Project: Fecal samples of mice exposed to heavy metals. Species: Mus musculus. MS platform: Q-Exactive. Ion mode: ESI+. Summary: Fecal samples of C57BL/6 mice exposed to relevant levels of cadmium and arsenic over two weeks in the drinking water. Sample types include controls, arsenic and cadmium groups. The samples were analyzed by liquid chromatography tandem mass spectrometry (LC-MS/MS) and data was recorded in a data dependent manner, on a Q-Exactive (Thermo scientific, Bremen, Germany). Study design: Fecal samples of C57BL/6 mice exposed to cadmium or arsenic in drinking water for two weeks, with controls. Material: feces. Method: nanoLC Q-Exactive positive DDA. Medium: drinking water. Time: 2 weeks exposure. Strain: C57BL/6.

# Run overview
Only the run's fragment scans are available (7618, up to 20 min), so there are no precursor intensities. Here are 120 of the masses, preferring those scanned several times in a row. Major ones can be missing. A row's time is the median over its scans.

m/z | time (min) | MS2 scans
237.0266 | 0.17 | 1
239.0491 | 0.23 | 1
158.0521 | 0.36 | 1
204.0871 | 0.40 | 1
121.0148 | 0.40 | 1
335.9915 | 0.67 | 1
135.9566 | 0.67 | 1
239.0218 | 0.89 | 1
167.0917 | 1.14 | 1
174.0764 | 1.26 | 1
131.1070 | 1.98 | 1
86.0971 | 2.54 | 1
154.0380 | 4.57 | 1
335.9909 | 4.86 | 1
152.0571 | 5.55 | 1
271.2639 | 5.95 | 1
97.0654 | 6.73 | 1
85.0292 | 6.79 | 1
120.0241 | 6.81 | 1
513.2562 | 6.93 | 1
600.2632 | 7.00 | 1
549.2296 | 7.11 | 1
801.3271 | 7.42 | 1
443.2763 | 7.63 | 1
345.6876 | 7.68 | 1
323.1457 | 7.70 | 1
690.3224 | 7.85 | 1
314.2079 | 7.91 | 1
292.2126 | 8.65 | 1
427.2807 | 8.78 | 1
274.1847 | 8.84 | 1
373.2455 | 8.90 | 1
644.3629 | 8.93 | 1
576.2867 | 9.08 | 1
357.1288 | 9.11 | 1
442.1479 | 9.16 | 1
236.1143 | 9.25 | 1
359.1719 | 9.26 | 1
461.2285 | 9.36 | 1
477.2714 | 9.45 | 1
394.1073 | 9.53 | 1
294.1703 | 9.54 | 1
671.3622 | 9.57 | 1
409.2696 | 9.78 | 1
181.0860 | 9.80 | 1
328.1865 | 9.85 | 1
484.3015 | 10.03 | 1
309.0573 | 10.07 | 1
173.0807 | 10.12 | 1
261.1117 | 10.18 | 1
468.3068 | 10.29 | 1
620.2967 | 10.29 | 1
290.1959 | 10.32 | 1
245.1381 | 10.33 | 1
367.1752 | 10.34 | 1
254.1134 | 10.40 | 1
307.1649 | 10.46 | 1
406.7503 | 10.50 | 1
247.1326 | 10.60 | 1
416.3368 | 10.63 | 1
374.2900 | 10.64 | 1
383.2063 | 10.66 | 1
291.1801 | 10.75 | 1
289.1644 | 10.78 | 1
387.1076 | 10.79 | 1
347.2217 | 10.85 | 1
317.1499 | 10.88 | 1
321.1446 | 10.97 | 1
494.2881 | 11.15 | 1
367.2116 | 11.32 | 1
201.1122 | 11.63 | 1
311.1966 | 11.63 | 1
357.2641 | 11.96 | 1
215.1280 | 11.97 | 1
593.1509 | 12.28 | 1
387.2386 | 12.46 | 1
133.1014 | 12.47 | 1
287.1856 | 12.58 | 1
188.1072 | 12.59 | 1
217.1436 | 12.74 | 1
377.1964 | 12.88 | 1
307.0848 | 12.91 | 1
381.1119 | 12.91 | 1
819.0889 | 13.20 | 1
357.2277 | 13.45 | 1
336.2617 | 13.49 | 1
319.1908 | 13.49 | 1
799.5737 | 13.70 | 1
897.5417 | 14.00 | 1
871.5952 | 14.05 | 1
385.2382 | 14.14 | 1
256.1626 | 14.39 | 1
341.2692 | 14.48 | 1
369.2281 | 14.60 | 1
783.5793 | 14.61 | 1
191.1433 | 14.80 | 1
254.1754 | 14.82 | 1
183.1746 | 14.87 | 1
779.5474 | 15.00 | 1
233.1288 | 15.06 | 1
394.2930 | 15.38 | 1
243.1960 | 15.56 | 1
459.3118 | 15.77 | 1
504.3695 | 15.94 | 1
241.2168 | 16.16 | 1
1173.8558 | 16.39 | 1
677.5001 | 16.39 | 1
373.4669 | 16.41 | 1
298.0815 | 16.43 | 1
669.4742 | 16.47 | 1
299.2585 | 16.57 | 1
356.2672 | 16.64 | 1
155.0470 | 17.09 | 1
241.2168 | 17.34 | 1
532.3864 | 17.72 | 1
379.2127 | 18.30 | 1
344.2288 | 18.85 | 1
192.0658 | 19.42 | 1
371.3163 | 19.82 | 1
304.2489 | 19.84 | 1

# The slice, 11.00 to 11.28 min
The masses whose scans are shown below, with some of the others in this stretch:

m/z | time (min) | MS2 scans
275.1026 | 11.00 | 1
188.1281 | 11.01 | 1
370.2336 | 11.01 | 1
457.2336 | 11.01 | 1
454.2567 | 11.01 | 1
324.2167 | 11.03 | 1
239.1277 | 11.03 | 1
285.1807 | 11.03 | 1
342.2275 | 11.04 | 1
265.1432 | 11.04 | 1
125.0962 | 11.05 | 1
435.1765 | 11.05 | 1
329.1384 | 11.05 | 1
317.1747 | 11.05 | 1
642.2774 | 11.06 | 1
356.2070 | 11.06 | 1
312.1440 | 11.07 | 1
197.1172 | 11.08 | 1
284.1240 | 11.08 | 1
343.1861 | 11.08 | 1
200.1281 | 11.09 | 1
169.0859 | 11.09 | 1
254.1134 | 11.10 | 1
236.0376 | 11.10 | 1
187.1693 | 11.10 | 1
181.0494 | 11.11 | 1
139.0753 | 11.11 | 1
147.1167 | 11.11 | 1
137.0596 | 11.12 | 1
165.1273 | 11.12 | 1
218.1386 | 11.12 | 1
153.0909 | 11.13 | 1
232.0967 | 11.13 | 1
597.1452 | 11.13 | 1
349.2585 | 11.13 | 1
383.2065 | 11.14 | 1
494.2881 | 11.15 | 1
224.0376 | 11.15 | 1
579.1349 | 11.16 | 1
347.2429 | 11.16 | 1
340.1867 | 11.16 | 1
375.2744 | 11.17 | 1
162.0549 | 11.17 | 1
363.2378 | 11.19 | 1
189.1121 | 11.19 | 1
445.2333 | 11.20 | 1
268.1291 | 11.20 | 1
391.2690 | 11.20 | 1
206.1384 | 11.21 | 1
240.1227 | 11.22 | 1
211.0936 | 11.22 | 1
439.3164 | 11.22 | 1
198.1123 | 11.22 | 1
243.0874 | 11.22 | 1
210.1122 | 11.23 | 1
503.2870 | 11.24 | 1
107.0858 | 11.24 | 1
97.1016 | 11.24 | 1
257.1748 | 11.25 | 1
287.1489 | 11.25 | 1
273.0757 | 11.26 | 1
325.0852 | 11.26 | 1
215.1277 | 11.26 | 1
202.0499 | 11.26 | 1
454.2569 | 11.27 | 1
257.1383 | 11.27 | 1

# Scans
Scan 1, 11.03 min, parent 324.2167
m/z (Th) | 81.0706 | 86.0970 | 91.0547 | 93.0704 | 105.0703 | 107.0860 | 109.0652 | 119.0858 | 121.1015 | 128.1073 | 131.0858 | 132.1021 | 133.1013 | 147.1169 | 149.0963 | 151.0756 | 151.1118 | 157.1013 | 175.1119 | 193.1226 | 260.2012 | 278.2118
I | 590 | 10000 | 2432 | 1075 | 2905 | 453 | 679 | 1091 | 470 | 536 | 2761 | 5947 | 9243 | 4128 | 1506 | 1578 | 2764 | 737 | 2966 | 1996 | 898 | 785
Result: Level 3: C18H29NO4 | [M+H]+ | JA-L-Ile or isomer | C(=O)(O)C(NC(=O)CC1CCC(=O)C1CC=CCC)C(C)CC. Class: Organic acids and derivatives > Carboxylic acids and derivatives.
Annotated peaks:
  m/z 81.0706 C6H9+
  m/z 86.0970 C5H12N+
  m/z 91.0547 C7H7+
  m/z 93.0704 C7H9+
  m/z 105.0703 C8H9+
  m/z 107.0860 C8H11+
  m/z 109.0652 C7H9O+
  m/z 119.0858 C9H11+
  m/z 121.1015 C9H13+
  m/z 128.1073 C7H14NO+
  m/z 131.0858 C10H11+
  m/z 132.1021 C6H14NO2+
  m/z 133.1013 C10H13+
  m/z 147.1169 C11H15+
  m/z 149.0963 C10H13O+
  m/z 151.1118 C10H15O+
  m/z 175.1119 C12H15O+
  m/z 193.1226 C12H17O2+
  m/z 260.2012 C17H26NO+ (loss of CH2O2 + H2O)
  m/z 278.2118 C17H28NO2+ (loss of CH2O2)

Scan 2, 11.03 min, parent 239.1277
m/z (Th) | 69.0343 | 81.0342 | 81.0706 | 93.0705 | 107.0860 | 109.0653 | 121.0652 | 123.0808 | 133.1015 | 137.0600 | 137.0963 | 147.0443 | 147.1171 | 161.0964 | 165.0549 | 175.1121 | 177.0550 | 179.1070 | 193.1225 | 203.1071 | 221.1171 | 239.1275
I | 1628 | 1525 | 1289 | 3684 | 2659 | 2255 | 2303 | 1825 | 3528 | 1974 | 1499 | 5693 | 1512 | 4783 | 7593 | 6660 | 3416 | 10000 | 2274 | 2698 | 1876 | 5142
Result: C13H19O4+; most likely C13H18O4 as [M+H]+. No structure assigned.
Annotated peaks:
  m/z 69.0343 C4H5O+
  m/z 81.0342 C5H5O+
  m/z 81.0706 C6H9+
  m/z 93.0705 C7H9+
  m/z 107.0860 C8H11+
  m/z 109.0653 C7H9O+
  m/z 121.0652 C8H9O+
  m/z 123.0808 C8H11O+
  m/z 133.1015 C10H13+
  m/z 137.0600 C8H9O2+
  m/z 137.0963 C9H13O+
  m/z 147.1171 C11H15+ (loss of C2H4O4)
  m/z 161.0964 C11H13O+ (loss of C2H6O3)
  m/z 165.0549 C9H9O3+ (loss of C4H10O)
  m/z 175.1121 C12H15O+ (loss of CH2O2 + H2O)
  m/z 177.0550 C10H9O3+
  m/z 179.1070 C11H15O2+ (loss of C2H4O2)
  m/z 193.1225 C12H17O2+ (loss of CH2O2)
  m/z 203.1071 C13H15O2+ (loss of 2 H2O)
  m/z 239.1275 C13H19O4+ (precursor)

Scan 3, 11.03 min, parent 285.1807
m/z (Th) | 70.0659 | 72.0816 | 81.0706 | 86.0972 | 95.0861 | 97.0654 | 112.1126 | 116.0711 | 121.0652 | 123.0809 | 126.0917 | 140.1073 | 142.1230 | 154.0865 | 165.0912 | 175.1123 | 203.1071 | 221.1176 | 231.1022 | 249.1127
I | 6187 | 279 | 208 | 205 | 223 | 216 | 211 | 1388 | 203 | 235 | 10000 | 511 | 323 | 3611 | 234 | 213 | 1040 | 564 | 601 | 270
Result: C14H25N2O4+; most likely C14H24N2O4 as [M+H]+. No structure assigned. Likely class: Carboxylic acids and derivatives.
Annotated peaks:
  m/z 70.0659 C4H8N+
  m/z 116.0711 C5H10NO2+
  m/z 126.0917 C7H12NO+
  m/z 140.1073 C8H14NO+
  m/z 154.0865 C8H12NO2+
  m/z 203.1071 C13H15O2+
  m/z 221.1176 C13H17O3+
Candidates for C14H24N2O4 [M+H]+, with the chance of each:
  0.09 CCC(=O)NC(C(=O)N1CCCC1C(=O)O)C(C)CC (in silico)
  0.04 CCC(=O)NC(CC(C)C)C(=O)N1CCCC1C(=O)O (in silico)
  0.87 other

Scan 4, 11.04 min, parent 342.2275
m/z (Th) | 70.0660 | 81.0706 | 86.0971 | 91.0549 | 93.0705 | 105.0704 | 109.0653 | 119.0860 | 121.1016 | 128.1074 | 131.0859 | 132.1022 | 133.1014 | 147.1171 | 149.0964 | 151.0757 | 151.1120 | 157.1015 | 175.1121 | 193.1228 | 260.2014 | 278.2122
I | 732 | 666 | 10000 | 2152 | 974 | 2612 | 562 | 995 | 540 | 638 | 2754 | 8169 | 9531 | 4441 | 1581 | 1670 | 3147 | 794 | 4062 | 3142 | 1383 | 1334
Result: C18H32NO5+; most likely C18H31NO5 as [M+H]+. No structure assigned. Likely class: Carboxylic acids and derivatives.
Annotated peaks:
  m/z 70.0660 C4H8N+
  m/z 81.0706 C6H9+
  m/z 86.0971 C5H12N+
  m/z 91.0549 C7H7+
  m/z 93.0705 C7H9+
  m/z 105.0704 C8H9+
  m/z 109.0653 C7H9O+
  m/z 119.0860 C9H11+
  m/z 121.1016 C9H13+
  m/z 128.1074 C7H14NO+
  m/z 131.0859 C10H11+
  m/z 132.1022 C6H14NO2+
  m/z 133.1014 C10H13+
  m/z 147.1171 C11H15+
  m/z 149.0964 C10H13O+
  m/z 151.0757 C9H11O2+
  m/z 151.1120 C10H15O+
  m/z 157.1015 C12H13+
  m/z 175.1121 C12H15O+
  m/z 193.1228 C12H17O2+
  m/z 260.2014 C17H26NO+
  m/z 278.2122 C17H28NO2+ (loss of CH2O2 + H2O)

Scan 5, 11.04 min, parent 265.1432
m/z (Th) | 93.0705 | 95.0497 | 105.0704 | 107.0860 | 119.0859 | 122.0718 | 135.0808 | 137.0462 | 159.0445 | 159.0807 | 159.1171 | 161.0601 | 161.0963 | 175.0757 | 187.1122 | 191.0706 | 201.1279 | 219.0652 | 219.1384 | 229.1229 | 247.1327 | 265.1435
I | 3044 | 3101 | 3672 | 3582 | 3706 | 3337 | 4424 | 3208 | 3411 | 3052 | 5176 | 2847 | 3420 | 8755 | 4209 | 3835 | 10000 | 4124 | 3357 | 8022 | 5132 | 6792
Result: C15H21O4+; most likely C15H20O4 as [M+H]+. No structure assigned.
Annotated peaks:
  m/z 93.0705 C7H9+
  m/z 95.0497 C6H7O+
  m/z 105.0704 C8H9+
  m/z 107.0860 C8H11+
  m/z 119.0859 C9H11+
  m/z 135.0808 C9H11O+
  m/z 159.0807 C11H11O+
  m/z 159.1171 C12H15+
  m/z 161.0601 C10H9O2+
  m/z 161.0963 C11H13O+
  m/z 175.0757 C11H11O2+ (loss of C4H10O2)
  m/z 187.1122 C13H15O+ (loss of C2H6O3)
  m/z 191.0706 C11H11O3+ (loss of C4H10O)
  m/z 201.1279 C14H17O+ (loss of CH2O2 + H2O)
  m/z 219.1384 C14H19O2+ (loss of CH2O2)
  m/z 229.1229 C15H17O2+ (loss of 2 H2O)
  m/z 265.1435 C15H21O4+ (precursor)

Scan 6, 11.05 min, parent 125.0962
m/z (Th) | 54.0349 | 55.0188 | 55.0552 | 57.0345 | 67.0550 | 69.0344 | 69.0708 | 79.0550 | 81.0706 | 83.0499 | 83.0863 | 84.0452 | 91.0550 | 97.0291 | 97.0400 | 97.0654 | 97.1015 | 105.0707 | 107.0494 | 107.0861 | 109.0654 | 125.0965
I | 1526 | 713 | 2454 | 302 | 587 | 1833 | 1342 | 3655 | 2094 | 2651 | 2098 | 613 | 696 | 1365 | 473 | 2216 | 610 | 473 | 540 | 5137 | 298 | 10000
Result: Composition C8H13O+; not identified further.
Annotated peaks:
  m/z 55.0188 C3H3O+ (loss of C5H10)
  m/z 55.0552 C4H7+ (loss of C4H6O)
  m/z 57.0345 C3H5O+ (loss of C5H8)
  m/z 67.0550 C5H7+ (loss of C3H6O)
  m/z 69.0344 C4H5O+ (loss of C4H8)
  m/z 69.0708 C5H9+ (loss of C3H4O)
  m/z 79.0550 C6H7+ (loss of C2H6O)
  m/z 81.0706 C6H9+ (loss of C2H4O)
  m/z 83.0499 C5H7O+ (loss of C3H6)
  m/z 83.0863 C6H11+ (loss of C2H2O)
  m/z 91.0550 C7H7+
  m/z 97.0654 C6H9O+ (loss of C2H4)
  m/z 97.1015 C7H13+ (loss of CO)
  m/z 107.0861 C8H11+ (loss of H2O)
  m/z 109.0654 C7H9O+ (loss of CH4)
  m/z 125.0965 C8H13O+ (precursor)

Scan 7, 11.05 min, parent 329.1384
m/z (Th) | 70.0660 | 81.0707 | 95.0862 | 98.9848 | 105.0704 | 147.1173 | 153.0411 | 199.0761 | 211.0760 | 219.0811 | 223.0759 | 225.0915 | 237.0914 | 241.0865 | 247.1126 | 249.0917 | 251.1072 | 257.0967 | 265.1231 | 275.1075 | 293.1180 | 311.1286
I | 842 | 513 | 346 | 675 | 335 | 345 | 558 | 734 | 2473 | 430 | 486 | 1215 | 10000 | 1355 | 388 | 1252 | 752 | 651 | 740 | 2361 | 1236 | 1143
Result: Composition C19H21O5+; not identified further. Likely class: Diarylheptanoids.
Annotated peaks:
  m/z 81.0707 C6H9+
  m/z 199.0761 C13H11O2+
  m/z 211.0760 C14H11O2+
  m/z 219.0811 C16H11O+
  m/z 223.0759 C15H11O2+
  m/z 225.0915 C15H13O2+
  m/z 237.0914 C16H13O2+ (loss of C3H8O3)
  m/z 241.0865 C15H13O3+ (loss of C4H8O2)
  m/z 249.0917 C17H13O2+
  m/z 251.1072 C17H15O2+ (loss of C2H6O3)
  m/z 257.0967 C19H13O+
  m/z 265.1231 C18H17O2+ (loss of CH2O2 + H2O)
  m/z 275.1075 C19H15O2+ (loss of 3 H2O)
  m/z 293.1180 C19H17O3+ (loss of 2 H2O)
  m/z 311.1286 C19H19O4+ (loss of H2O)

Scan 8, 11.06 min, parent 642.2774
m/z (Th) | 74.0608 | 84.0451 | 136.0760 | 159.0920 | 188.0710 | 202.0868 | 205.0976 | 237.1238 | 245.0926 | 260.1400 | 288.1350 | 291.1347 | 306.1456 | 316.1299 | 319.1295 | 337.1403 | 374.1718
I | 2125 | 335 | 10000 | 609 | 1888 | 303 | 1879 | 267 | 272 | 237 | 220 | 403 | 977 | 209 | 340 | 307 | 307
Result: C31H40N5O10+; most likely C31H39N5O10 as [M+H]+. No structure assigned. Likely class: Carboxylic acids and derivatives.
Annotated peaks:
  m/z 74.0608 C3H8NO+
  m/z 136.0760 C8H10NO+
  m/z 159.0920 C10H11N2+
  m/z 188.0710 C11H10NO2+
  m/z 205.0976 C11H13N2O2+
  m/z 291.1347 C15H19N2O4+
  m/z 306.1456 C15H20N3O4+
Candidates for C31H39N5O10 [M+H]+, with the chance of each:
  0.21 CC(O)C(=O)NC(C(=O)NC(Cc1ccc(O)cc1)C(=O)NC(C(=O)NC(Cc1c[nH]c2ccccc12)C(=O)O)C(C)O)C(C)O (in silico)
  0.79 other

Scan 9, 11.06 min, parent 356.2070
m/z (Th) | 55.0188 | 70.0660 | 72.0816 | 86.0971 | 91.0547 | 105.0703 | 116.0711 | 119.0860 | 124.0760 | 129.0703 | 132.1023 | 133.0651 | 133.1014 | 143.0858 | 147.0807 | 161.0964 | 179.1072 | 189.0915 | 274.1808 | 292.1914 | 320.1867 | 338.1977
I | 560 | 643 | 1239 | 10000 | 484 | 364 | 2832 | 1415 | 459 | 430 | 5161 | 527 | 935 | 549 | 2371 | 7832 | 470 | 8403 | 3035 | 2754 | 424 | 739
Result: Composition C18H30NO6+; not identified further. Likely class: Carboxylic acids and derivatives.
Annotated peaks:
  m/z 55.0188 C3H3O+
  m/z 70.0660 C4H8N+
  m/z 72.0816 C4H10N+
  m/z 86.0971 C5H12N+
  m/z 91.0547 C7H7+
  m/z 116.0711 C5H10NO2+
  m/z 119.0860 C9H11+
  m/z 124.0760 C7H10NO+
  m/z 129.0703 C10H9+
  m/z 132.1023 C6H14NO2+
  m/z 133.0651 C9H9O+
  m/z 133.1014 C10H13+
  m/z 143.0858 C11H11+
  m/z 147.0807 C10H11O+
  m/z 161.0964 C11H13O+
  m/z 179.1072 C11H15O2+
  m/z 189.0915 C12H13O2+
  m/z 274.1808 C17H24NO2+
  m/z 292.1914 C17H26NO3+ (loss of CH2O2 + H2O)
  m/z 320.1867 C18H26NO4+ (loss of 2 H2O)
  m/z 338.1977 C18H28NO5+ (loss of H2O)

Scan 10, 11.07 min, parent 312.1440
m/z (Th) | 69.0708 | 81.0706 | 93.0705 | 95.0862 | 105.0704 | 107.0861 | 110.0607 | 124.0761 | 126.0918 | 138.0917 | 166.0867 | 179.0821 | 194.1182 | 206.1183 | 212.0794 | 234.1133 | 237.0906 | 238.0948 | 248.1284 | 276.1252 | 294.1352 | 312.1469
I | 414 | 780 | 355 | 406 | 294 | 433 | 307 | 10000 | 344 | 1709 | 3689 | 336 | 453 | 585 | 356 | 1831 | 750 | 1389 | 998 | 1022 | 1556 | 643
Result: Composition C15H22NO6+; not identified further.
Annotated peaks:
  m/z 69.0708 C5H9+
  m/z 81.0706 C6H9+
  m/z 95.0862 C7H11+
  m/z 107.0861 C8H11+
  m/z 124.0761 C7H10NO+
  m/z 138.0917 C8H12NO+
  m/z 166.0867 C9H12NO2+
  m/z 194.1182 C11H16NO2+
  m/z 206.1183 C12H16NO2+
  m/z 234.1133 C13H16NO3+ (loss of C2H6O3)
  m/z 248.1284 C14H18NO3+ (loss of CH2O2 + H2O)
  m/z 276.1252 C15H18NO4+ (loss of 2 H2O)
  m/z 294.1352 C15H20NO5+ (loss of H2O)
  m/z 312.1469 C15H22NO6+ (precursor)

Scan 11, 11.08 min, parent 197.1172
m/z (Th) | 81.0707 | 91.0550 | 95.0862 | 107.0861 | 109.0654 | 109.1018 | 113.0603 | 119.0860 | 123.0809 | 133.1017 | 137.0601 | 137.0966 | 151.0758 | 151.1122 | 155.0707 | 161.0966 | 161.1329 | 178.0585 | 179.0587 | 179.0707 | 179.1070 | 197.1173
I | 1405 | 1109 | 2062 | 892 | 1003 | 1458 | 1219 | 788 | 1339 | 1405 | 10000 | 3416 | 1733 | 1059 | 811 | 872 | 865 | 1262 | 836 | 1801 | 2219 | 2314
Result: Composition C11H17O3+; not identified further.
Annotated peaks:
  m/z 81.0707 C6H9+
  m/z 91.0550 C7H7+
  m/z 95.0862 C7H11+
  m/z 107.0861 C8H11+ (loss of C3H6O3)
  m/z 109.0654 C7H9O+ (loss of C4H8O2)
  m/z 109.1018 C8H13+ (loss of C3H4O3)
  m/z 113.0603 C6H9O2+ (loss of C5H8O)
  m/z 119.0860 C9H11+ (loss of C2H6O3)
  m/z 123.0809 C8H11O+ (loss of C3H6O2)
  m/z 133.1017 C10H13+ (loss of CH2O2 + H2O)
  m/z 137.0601 C8H9O2+ (loss of C3H8O)
  m/z 137.0966 C9H13O+ (loss of C2H4O2)
  m/z 151.0758 C9H11O2+ (loss of C2H6O)
  m/z 151.1122 C10H15O+ (loss of CH2O2)
  m/z 155.0707 C8H11O3+ (loss of C3H6)
  m/z 161.0966 C11H13O+ (loss of 2 H2O)
  m/z 179.1070 C11H15O2+ (loss of H2O)
  m/z 197.1173 C11H17O3+ (precursor)

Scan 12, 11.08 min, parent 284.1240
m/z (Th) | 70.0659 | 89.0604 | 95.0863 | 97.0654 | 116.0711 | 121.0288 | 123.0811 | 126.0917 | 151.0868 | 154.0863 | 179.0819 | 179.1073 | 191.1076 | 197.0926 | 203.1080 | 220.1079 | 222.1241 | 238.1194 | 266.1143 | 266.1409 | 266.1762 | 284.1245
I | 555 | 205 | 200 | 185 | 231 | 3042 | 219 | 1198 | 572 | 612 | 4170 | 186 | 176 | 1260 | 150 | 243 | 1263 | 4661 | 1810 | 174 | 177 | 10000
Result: C12H18N3O5+; most likely C12H17N3O5 as [M+H]+. No structure assigned.
Annotated peaks:
  m/z 70.0659 C4H8N+
  m/z 89.0604 C4H9O2+
  m/z 95.0863 C7H11+
  m/z 116.0711 C5H10NO2+
  m/z 121.0288 C7H5O2+
  m/z 123.0811 C8H11O+
  m/z 126.0917 C7H12NO+
  m/z 151.0868 C8H11N2O+
  m/z 154.0863 C8H12NO2+
  m/z 179.0819 C9H11N2O2+
  m/z 197.0926 C9H13N2O3+ (loss of C3H5NO2)
  m/z 222.1241 C11H16N3O2+ (loss of CH2O3)
  m/z 238.1194 C11H16N3O3+ (loss of CH2O2)
  m/z 266.1143 C12H16N3O4+ (loss of H2O)
  m/z 284.1245 C12H18N3O5+ (precursor)

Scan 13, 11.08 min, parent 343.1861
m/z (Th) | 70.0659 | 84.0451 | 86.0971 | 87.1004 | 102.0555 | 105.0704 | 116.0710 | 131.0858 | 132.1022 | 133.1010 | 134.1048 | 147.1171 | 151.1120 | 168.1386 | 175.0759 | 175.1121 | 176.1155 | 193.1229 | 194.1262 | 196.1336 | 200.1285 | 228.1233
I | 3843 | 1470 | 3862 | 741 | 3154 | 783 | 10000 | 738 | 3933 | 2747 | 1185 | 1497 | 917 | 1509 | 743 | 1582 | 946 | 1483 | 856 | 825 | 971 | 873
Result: C16H27N2O6+; most likely C16H26N2O6 as [M+H]+. No structure assigned. Likely class: Carboxylic acids and derivatives.
Annotated peaks:
  m/z 70.0659 C4H8N+
  m/z 84.0451 C4H6NO+
  m/z 86.0971 C5H12N+
  m/z 102.0555 C4H8NO2+
  m/z 105.0704 C8H9+
  m/z 116.0710 C5H10NO2+
  m/z 131.0858 C10H11+
  m/z 132.1022 C6H14NO2+
  m/z 133.1010 C10H13+
  m/z 147.1171 C11H15+
  m/z 151.1120 C10H15O+
  m/z 168.1386 C10H18NO+
  m/z 175.0759 C11H11O2+
  m/z 175.1121 C12H15O+
  m/z 193.1229 C12H17O2+
  m/z 196.1336 C11H18NO2+
  m/z 200.1285 C10H18NO3+
  m/z 228.1233 C11H18NO4+

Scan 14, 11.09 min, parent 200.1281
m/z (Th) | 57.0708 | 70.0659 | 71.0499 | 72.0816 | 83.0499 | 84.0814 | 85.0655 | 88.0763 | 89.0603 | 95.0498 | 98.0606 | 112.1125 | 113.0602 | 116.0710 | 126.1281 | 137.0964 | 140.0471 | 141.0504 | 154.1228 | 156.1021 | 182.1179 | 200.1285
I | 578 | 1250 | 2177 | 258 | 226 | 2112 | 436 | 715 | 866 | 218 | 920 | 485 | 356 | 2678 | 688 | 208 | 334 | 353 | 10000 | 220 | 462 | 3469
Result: Composition C10H18NO3+; not identified further.
Annotated peaks:
  m/z 57.0708 C4H9+
  m/z 70.0659 C4H8N+
  m/z 71.0499 C4H7O+
  m/z 84.0814 C5H10N+
  m/z 85.0655 C5H9O+
  m/z 88.0763 C4H10NO+
  m/z 89.0603 C4H9O2+
  m/z 98.0606 C5H8NO+
  m/z 112.1125 C7H14N+ (loss of C3H4O3)
  m/z 116.0710 C5H10NO2+ (loss of C5H8O)
  m/z 126.1281 C8H16N+ (loss of C2H2O3)
  m/z 154.1228 C9H16NO+ (loss of CH2O2)
  m/z 182.1179 C10H16NO2+ (loss of H2O)
  m/z 200.1285 C10H18NO3+ (precursor)

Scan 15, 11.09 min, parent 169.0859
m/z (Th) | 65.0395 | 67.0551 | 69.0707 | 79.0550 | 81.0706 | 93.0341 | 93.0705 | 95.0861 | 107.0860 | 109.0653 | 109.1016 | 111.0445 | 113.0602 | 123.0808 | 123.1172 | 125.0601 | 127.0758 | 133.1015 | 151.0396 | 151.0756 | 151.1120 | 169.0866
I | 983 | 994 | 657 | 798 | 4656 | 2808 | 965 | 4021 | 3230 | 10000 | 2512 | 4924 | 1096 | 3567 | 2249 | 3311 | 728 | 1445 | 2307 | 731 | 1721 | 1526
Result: Composition C9H13O3+; not identified further.
Annotated peaks:
  m/z 65.0395 C5H5+
  m/z 67.0551 C5H7+
  m/z 69.0707 C5H9+
  m/z 79.0550 C6H7+ (loss of C3H6O3)
  m/z 81.0706 C6H9+ (loss of C3H4O3)
  m/z 93.0341 C6H5O+ (loss of C3H8O2)
  m/z 93.0705 C7H9+ (loss of C2H4O3)
  m/z 95.0861 C7H11+ (loss of C2H2O3)
  m/z 107.0860 C8H11+ (loss of CH2O3)
  m/z 109.0653 C7H9O+ (loss of C2H4O2)
  m/z 111.0445 C6H7O2+ (loss of C3H6O)
  m/z 113.0602 C6H9O2+ (loss of C3H4O)
  m/z 123.0808 C8H11O+ (loss of CH2O2)
  m/z 125.0601 C7H9O2+ (loss of C2H4O)
  m/z 127.0758 C7H11O2+ (loss of C2H2O)
  m/z 151.0756 C9H11O2+ (loss of H2O)
  m/z 169.0866 C9H13O3+ (precursor)

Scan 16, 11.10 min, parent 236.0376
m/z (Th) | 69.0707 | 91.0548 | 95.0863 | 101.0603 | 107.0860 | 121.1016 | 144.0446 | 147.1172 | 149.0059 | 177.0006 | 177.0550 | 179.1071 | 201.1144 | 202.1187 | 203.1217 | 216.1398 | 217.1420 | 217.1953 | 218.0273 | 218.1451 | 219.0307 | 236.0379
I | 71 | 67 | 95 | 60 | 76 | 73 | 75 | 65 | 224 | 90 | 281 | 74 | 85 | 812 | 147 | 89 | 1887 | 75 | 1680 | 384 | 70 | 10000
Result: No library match. No formula scored well. Losses from the precursor: H2O to 218.0273.

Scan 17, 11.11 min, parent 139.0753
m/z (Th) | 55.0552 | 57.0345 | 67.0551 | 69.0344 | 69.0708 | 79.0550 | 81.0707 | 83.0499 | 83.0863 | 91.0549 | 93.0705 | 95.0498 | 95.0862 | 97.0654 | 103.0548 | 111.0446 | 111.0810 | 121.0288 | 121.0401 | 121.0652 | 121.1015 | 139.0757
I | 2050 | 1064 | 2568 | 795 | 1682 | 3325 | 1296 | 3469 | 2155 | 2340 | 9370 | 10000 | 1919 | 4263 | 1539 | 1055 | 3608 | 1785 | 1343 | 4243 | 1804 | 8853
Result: Composition C8H11O2+; not identified further.
Annotated peaks:
  m/z 55.0552 C4H7+ (loss of C4H4O2)
  m/z 57.0345 C3H5O+ (loss of C5H6O)
  m/z 67.0551 C5H7+ (loss of C3H4O2)
  m/z 69.0344 C4H5O+ (loss of C4H6O)
  m/z 69.0708 C5H9+ (loss of C3H2O2)
  m/z 79.0550 C6H7+ (loss of C2H4O2)
  m/z 81.0707 C6H9+ (loss of C2H2O2)
  m/z 83.0499 C5H7O+ (loss of C3H4O)
  m/z 83.0863 C6H11+ (loss of C2O2)
  m/z 91.0549 C7H7+ (loss of CH4O2)
  m/z 93.0705 C7H9+ (loss of CH2O2)
  m/z 95.0498 C6H7O+ (loss of C2H4O)
  m/z 95.0862 C7H11+ (loss of CO2)
  m/z 97.0654 C6H9O+ (loss of C2H2O)
  m/z 103.0548 C8H7+ (loss of 2 H2O)
  m/z 111.0446 C6H7O2+ (loss of C2H4)
  m/z 111.0810 C7H11O+ (loss of CO)
  m/z 121.0652 C8H9O+ (loss of H2O)
  m/z 139.0757 C8H11O2+ (precursor)

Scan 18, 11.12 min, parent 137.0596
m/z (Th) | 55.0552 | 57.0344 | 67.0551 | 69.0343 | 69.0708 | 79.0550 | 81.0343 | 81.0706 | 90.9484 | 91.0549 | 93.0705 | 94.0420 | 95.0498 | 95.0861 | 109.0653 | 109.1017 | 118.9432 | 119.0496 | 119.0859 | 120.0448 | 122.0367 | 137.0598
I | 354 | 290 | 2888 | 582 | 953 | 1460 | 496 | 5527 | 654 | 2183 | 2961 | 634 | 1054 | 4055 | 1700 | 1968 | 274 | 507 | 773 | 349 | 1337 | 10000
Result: Composition C8H9O2+; not identified further.
Annotated peaks:
  m/z 55.0552 C4H7+ (loss of C4H2O2)
  m/z 57.0344 C3H5O+ (loss of C5H4O)
  m/z 67.0551 C5H7+ (loss of C3H2O2)
  m/z 69.0343 C4H5O+ (loss of C4H4O)
  m/z 79.0550 C6H7+ (loss of C2H2O2)
  m/z 81.0343 C5H5O+ (loss of C3H4O)
  m/z 81.0706 C6H9+ (loss of C2O2)
  m/z 91.0549 C7H7+ (loss of CH2O2)
  m/z 93.0705 C7H9+ (loss of CO2)
  m/z 94.0420 C6H6O+•
  m/z 95.0498 C6H7O+ (loss of C2H2O)
  m/z 109.0653 C7H9O+ (loss of CO)
  m/z 119.0496 C8H7O+ (loss of H2O)
  m/z 122.0367 C7H6O2+•
  m/z 137.0598 C8H9O2+ (precursor)

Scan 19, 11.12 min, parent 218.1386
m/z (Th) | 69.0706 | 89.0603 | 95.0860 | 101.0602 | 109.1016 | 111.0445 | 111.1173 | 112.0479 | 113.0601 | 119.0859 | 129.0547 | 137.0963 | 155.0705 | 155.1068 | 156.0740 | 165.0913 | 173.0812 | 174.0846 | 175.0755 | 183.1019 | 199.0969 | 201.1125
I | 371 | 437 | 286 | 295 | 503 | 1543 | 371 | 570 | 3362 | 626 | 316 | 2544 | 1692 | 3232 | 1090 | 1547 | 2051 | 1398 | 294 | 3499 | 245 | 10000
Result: Composition C10H20NO4+; not identified further.
Annotated peaks:
  m/z 89.0603 C4H9O2+
  m/z 109.1016 C8H13+
  m/z 111.0445 C6H7O2+
  m/z 113.0601 C6H9O2+
  m/z 119.0859 C9H11+
  m/z 137.0963 C9H13O+
  m/z 155.0705 C8H11O3+
  m/z 155.1068 C9H15O2+ (loss of CH5NO2)
  m/z 165.0913 C10H13O2+ (loss of 2 H2O + NH3)
  m/z 173.0812 C8H13O4+ (loss of C2H7N)
  m/z 183.1019 C10H15O3+ (loss of H2O + NH3)
  m/z 201.1125 C10H17O4+ (loss of NH3)

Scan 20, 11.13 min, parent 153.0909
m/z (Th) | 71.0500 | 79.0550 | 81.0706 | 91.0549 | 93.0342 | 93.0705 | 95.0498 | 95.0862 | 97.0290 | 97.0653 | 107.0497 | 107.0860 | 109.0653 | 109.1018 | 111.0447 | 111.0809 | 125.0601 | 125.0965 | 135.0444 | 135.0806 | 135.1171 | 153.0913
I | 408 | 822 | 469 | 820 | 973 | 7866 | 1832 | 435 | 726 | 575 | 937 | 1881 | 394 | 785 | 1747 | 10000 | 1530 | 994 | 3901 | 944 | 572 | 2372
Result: Composition C9H13O2+; not identified further.
Annotated peaks:
  m/z 71.0500 C4H7O+ (loss of C5H6O)
  m/z 79.0550 C6H7+ (loss of C3H6O2)
  m/z 81.0706 C6H9+ (loss of C3H4O2)
  m/z 91.0549 C7H7+ (loss of C2H6O2)
  m/z 93.0342 C6H5O+ (loss of C3H8O)
  m/z 93.0705 C7H9+ (loss of C2H4O2)
  m/z 95.0498 C6H7O+ (loss of C3H6O)
  m/z 95.0862 C7H11+ (loss of C2H2O2)
  m/z 97.0290 C5H5O2+ (loss of C4H8)
  m/z 97.0653 C6H9O+ (loss of C3H4O)
  m/z 107.0497 C7H7O+ (loss of C2H6O)
  m/z 107.0860 C8H11+ (loss of CH2O2)
  m/z 109.1018 C8H13+ (loss of CO2)
  m/z 111.0447 C6H7O2+ (loss of C3H6)
  m/z 111.0809 C7H11O+ (loss of C2H2O)
  m/z 125.0601 C7H9O2+ (loss of C2H4)
  m/z 125.0965 C8H13O+ (loss of CO)
  m/z 135.0806 C9H11O+ (loss of H2O)
  m/z 153.0913 C9H13O2+ (precursor)

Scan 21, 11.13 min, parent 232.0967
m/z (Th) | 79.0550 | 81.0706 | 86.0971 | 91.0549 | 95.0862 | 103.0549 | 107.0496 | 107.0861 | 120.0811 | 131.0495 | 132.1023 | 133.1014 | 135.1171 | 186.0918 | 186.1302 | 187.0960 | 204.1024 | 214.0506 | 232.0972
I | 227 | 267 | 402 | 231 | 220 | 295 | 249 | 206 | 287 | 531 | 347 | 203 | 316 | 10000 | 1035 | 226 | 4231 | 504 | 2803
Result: Composition C13H14NO3+; not identified further.
Annotated peaks:
  m/z 131.0495 C9H7O+
  m/z 186.0918 C12H12NO+ (loss of CH2O2)
  m/z 204.1024 C12H14NO2+ (loss of CO)
  m/z 232.0972 C13H14NO3+ (precursor)

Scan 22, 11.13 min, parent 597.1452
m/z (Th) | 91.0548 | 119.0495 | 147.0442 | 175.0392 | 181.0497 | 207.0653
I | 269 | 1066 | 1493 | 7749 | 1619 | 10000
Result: Tentative composition C26H29O16+. Likely class: Organooxygen compounds.
Annotated peaks:
  m/z 119.0495 C8H7O+
  m/z 147.0442 C9H7O2+
  m/z 175.0392 C10H7O3+
  m/z 181.0497 C9H9O4+
  m/z 207.0653 C11H11O4+

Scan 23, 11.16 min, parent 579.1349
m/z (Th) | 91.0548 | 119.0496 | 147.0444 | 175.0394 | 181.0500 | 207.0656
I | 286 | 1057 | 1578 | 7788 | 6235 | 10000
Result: Composition C26H27O15+; not identified further. Likely class: Cinnamic acids and derivatives.
Annotated peaks:
  m/z 119.0496 C8H7O+
  m/z 147.0444 C9H7O2+
  m/z 175.0394 C10H7O3+
  m/z 181.0500 C9H9O4+
  m/z 207.0656 C11H11O4+

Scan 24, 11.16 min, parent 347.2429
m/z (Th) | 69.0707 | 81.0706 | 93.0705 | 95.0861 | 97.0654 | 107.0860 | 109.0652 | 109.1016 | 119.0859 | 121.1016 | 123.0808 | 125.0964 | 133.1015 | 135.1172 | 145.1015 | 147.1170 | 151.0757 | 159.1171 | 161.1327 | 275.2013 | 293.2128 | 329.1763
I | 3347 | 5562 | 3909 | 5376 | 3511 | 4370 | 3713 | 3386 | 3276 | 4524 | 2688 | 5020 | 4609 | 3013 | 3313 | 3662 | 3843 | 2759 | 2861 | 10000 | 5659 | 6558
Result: C18H35O6+; most likely C18H34O6 as [M+H]+. No structure assigned.
Annotated peaks:
  m/z 69.0707 C5H9+
  m/z 81.0706 C6H9+
  m/z 93.0705 C7H9+
  m/z 95.0861 C7H11+
  m/z 97.0654 C6H9O+
  m/z 107.0860 C8H11+
  m/z 109.0652 C7H9O+
  m/z 109.1016 C8H13+
  m/z 119.0859 C9H11+
  m/z 121.1016 C9H13+
  m/z 123.0808 C8H11O+
  m/z 125.0964 C8H13O+
  m/z 133.1015 C10H13+
  m/z 135.1172 C10H15+
  m/z 145.1015 C11H13+
  m/z 147.1170 C11H15+
  m/z 151.0757 C9H11O2+
  m/z 159.1171 C12H15+
  m/z 161.1327 C12H17+
  m/z 275.2013 C18H27O2+
  m/z 293.2128 C18H29O3+ (loss of 3 H2O)

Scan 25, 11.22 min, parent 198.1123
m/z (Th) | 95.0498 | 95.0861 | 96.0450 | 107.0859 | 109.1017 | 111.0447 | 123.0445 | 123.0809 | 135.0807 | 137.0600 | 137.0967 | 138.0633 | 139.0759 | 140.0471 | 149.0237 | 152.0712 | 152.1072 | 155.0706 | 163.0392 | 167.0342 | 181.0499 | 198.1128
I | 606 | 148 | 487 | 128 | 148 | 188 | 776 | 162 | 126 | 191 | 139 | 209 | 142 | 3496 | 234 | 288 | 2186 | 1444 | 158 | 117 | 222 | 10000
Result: Composition C10H16NO3+; not identified further.
Annotated peaks:
  m/z 95.0498 C6H7O+
  m/z 95.0861 C7H11+
  m/z 96.0450 C5H6NO+
  m/z 109.1017 C8H13+ (loss of C2H3NO3)
  m/z 111.0447 C6H7O2+ (loss of C4H9NO)
  m/z 123.0445 C7H7O2+ (loss of C3H9NO)
  m/z 123.0809 C8H11O+ (loss of C2H5NO2)
  m/z 137.0600 C8H9O2+ (loss of C2H7NO)
  m/z 139.0759 C8H11O2+ (loss of C2H5NO)
  m/z 140.0471 C7H8O3+•
  m/z 152.0712 C8H10NO2+ (loss of C2H6O)
  m/z 152.1072 C9H14NO+ (loss of CH2O2)
  m/z 155.0706 C8H11O3+ (loss of C2H5N)
  m/z 198.1128 C10H16NO3+ (precursor)

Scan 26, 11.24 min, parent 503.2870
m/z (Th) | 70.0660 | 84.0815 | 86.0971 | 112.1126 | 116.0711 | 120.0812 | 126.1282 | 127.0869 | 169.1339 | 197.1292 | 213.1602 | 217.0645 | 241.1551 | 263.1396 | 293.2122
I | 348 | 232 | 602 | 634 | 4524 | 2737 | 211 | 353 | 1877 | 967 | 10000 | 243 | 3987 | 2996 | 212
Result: Composition C26H39N4O6+; not identified further.
Annotated peaks:
  m/z 86.0971 C5H12N+
  m/z 112.1126 C7H14N+
  m/z 116.0711 C5H10NO2+
  m/z 120.0812 C8H10N+
  m/z 169.1339 C9H17N2O+
  m/z 197.1292 C10H17N2O2+
  m/z 213.1602 C11H21N2O2+
  m/z 241.1551 C12H21N2O3+
  m/z 263.1396 C14H19N2O3+

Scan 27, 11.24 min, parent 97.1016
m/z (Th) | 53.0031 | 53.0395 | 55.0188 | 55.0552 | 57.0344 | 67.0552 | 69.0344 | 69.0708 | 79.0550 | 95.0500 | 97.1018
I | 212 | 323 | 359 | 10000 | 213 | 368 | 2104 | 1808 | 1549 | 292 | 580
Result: Composition C7H13+; not identified further.
Annotated peaks:
  m/z 55.0552 C4H7+ (loss of C3H6)
  m/z 69.0708 C5H9+ (loss of C2H4)
  m/z 97.1018 C7H13+ (precursor)

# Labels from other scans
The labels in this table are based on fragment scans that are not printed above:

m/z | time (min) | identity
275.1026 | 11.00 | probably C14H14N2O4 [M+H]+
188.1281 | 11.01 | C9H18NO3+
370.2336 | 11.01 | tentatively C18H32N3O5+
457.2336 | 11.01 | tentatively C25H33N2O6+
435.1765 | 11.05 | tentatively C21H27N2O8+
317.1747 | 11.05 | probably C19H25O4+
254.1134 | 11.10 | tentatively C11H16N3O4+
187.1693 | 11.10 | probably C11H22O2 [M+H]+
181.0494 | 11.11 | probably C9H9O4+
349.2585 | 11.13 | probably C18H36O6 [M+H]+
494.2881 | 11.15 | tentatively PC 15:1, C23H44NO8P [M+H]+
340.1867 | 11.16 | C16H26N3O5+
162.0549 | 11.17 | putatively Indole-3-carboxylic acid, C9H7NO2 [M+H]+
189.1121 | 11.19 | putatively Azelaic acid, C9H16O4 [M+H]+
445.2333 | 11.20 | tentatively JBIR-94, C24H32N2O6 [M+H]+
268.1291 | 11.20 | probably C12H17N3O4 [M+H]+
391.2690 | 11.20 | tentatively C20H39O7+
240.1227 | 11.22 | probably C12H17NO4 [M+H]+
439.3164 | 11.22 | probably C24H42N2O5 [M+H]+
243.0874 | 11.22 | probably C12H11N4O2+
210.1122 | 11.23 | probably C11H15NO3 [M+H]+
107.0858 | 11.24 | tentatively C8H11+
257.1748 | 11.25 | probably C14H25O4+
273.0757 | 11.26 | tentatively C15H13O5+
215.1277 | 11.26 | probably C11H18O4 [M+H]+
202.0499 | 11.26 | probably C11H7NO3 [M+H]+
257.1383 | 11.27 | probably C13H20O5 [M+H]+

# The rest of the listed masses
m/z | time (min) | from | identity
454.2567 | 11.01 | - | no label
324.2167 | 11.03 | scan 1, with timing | tentatively JA-L-Ile or an isomer, C18H29NO4 [M+H]+, though it may just be [M+H-H2O]+ of the molecule that gives 342.2275 (C18H31NO5)
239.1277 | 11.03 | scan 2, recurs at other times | probably C13H18O4 [M+H]+ (perhaps background, or a peak's tail)
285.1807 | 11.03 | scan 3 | probably C14H24N2O4 [M+H]+
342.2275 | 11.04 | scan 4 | probably C18H31NO5 [M+H]+
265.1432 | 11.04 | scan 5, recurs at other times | probably C15H20O4 [M+H]+ (perhaps background, or a peak's tail)
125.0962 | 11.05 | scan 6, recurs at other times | C8H13O+ (perhaps background, or a peak's tail)
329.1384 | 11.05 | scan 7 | C19H21O5+
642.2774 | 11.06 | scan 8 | probably C31H39N5O10 [M+H]+
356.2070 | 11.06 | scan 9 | C18H30NO6+
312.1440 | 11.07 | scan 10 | C15H22NO6+
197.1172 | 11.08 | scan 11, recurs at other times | C11H17O3+ (perhaps background, or a peak's tail)
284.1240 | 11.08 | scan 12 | probably C12H17N3O5 [M+H]+
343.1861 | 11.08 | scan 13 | probably C16H26N2O6 [M+H]+
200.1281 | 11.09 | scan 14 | C10H18NO3+
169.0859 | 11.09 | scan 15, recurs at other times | C9H13O3+ (perhaps background, or a peak's tail)
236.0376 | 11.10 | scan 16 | no label
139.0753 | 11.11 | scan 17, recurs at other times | C8H11O2+ (perhaps background, or a peak's tail)
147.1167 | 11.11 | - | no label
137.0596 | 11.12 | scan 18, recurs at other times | C8H9O2+ (perhaps background, or a peak's tail)
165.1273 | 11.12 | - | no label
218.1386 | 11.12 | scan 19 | C10H20NO4+
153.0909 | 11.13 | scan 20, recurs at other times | C9H13O2+ (perhaps background, or a peak's tail)
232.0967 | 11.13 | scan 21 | C13H14NO3+
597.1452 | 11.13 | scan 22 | tentatively C26H29O16+
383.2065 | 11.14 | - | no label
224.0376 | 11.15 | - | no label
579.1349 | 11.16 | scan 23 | C26H27O15+
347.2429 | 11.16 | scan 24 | probably C18H34O6 [M+H]+
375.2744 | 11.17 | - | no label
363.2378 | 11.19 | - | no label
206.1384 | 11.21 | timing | probably [M+NH4]+ of the molecule that gives 189.1121 (putatively Azelaic acid)
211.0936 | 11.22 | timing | probably [M+Na]+ of the molecule that gives 189.1121 (putatively Azelaic acid)
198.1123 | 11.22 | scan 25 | C10H16NO3+
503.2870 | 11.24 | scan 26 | C26H39N4O6+
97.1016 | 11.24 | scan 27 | C7H13+
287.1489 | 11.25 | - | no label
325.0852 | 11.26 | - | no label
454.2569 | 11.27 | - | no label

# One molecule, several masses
- At 11.19 min, 3 masses probably come from one molecule, putatively Azelaic acid (C9H16O4): 189.1121 [M+H]+, 211.0936 [M+Na]+ and 206.1384 [M+NH4]+.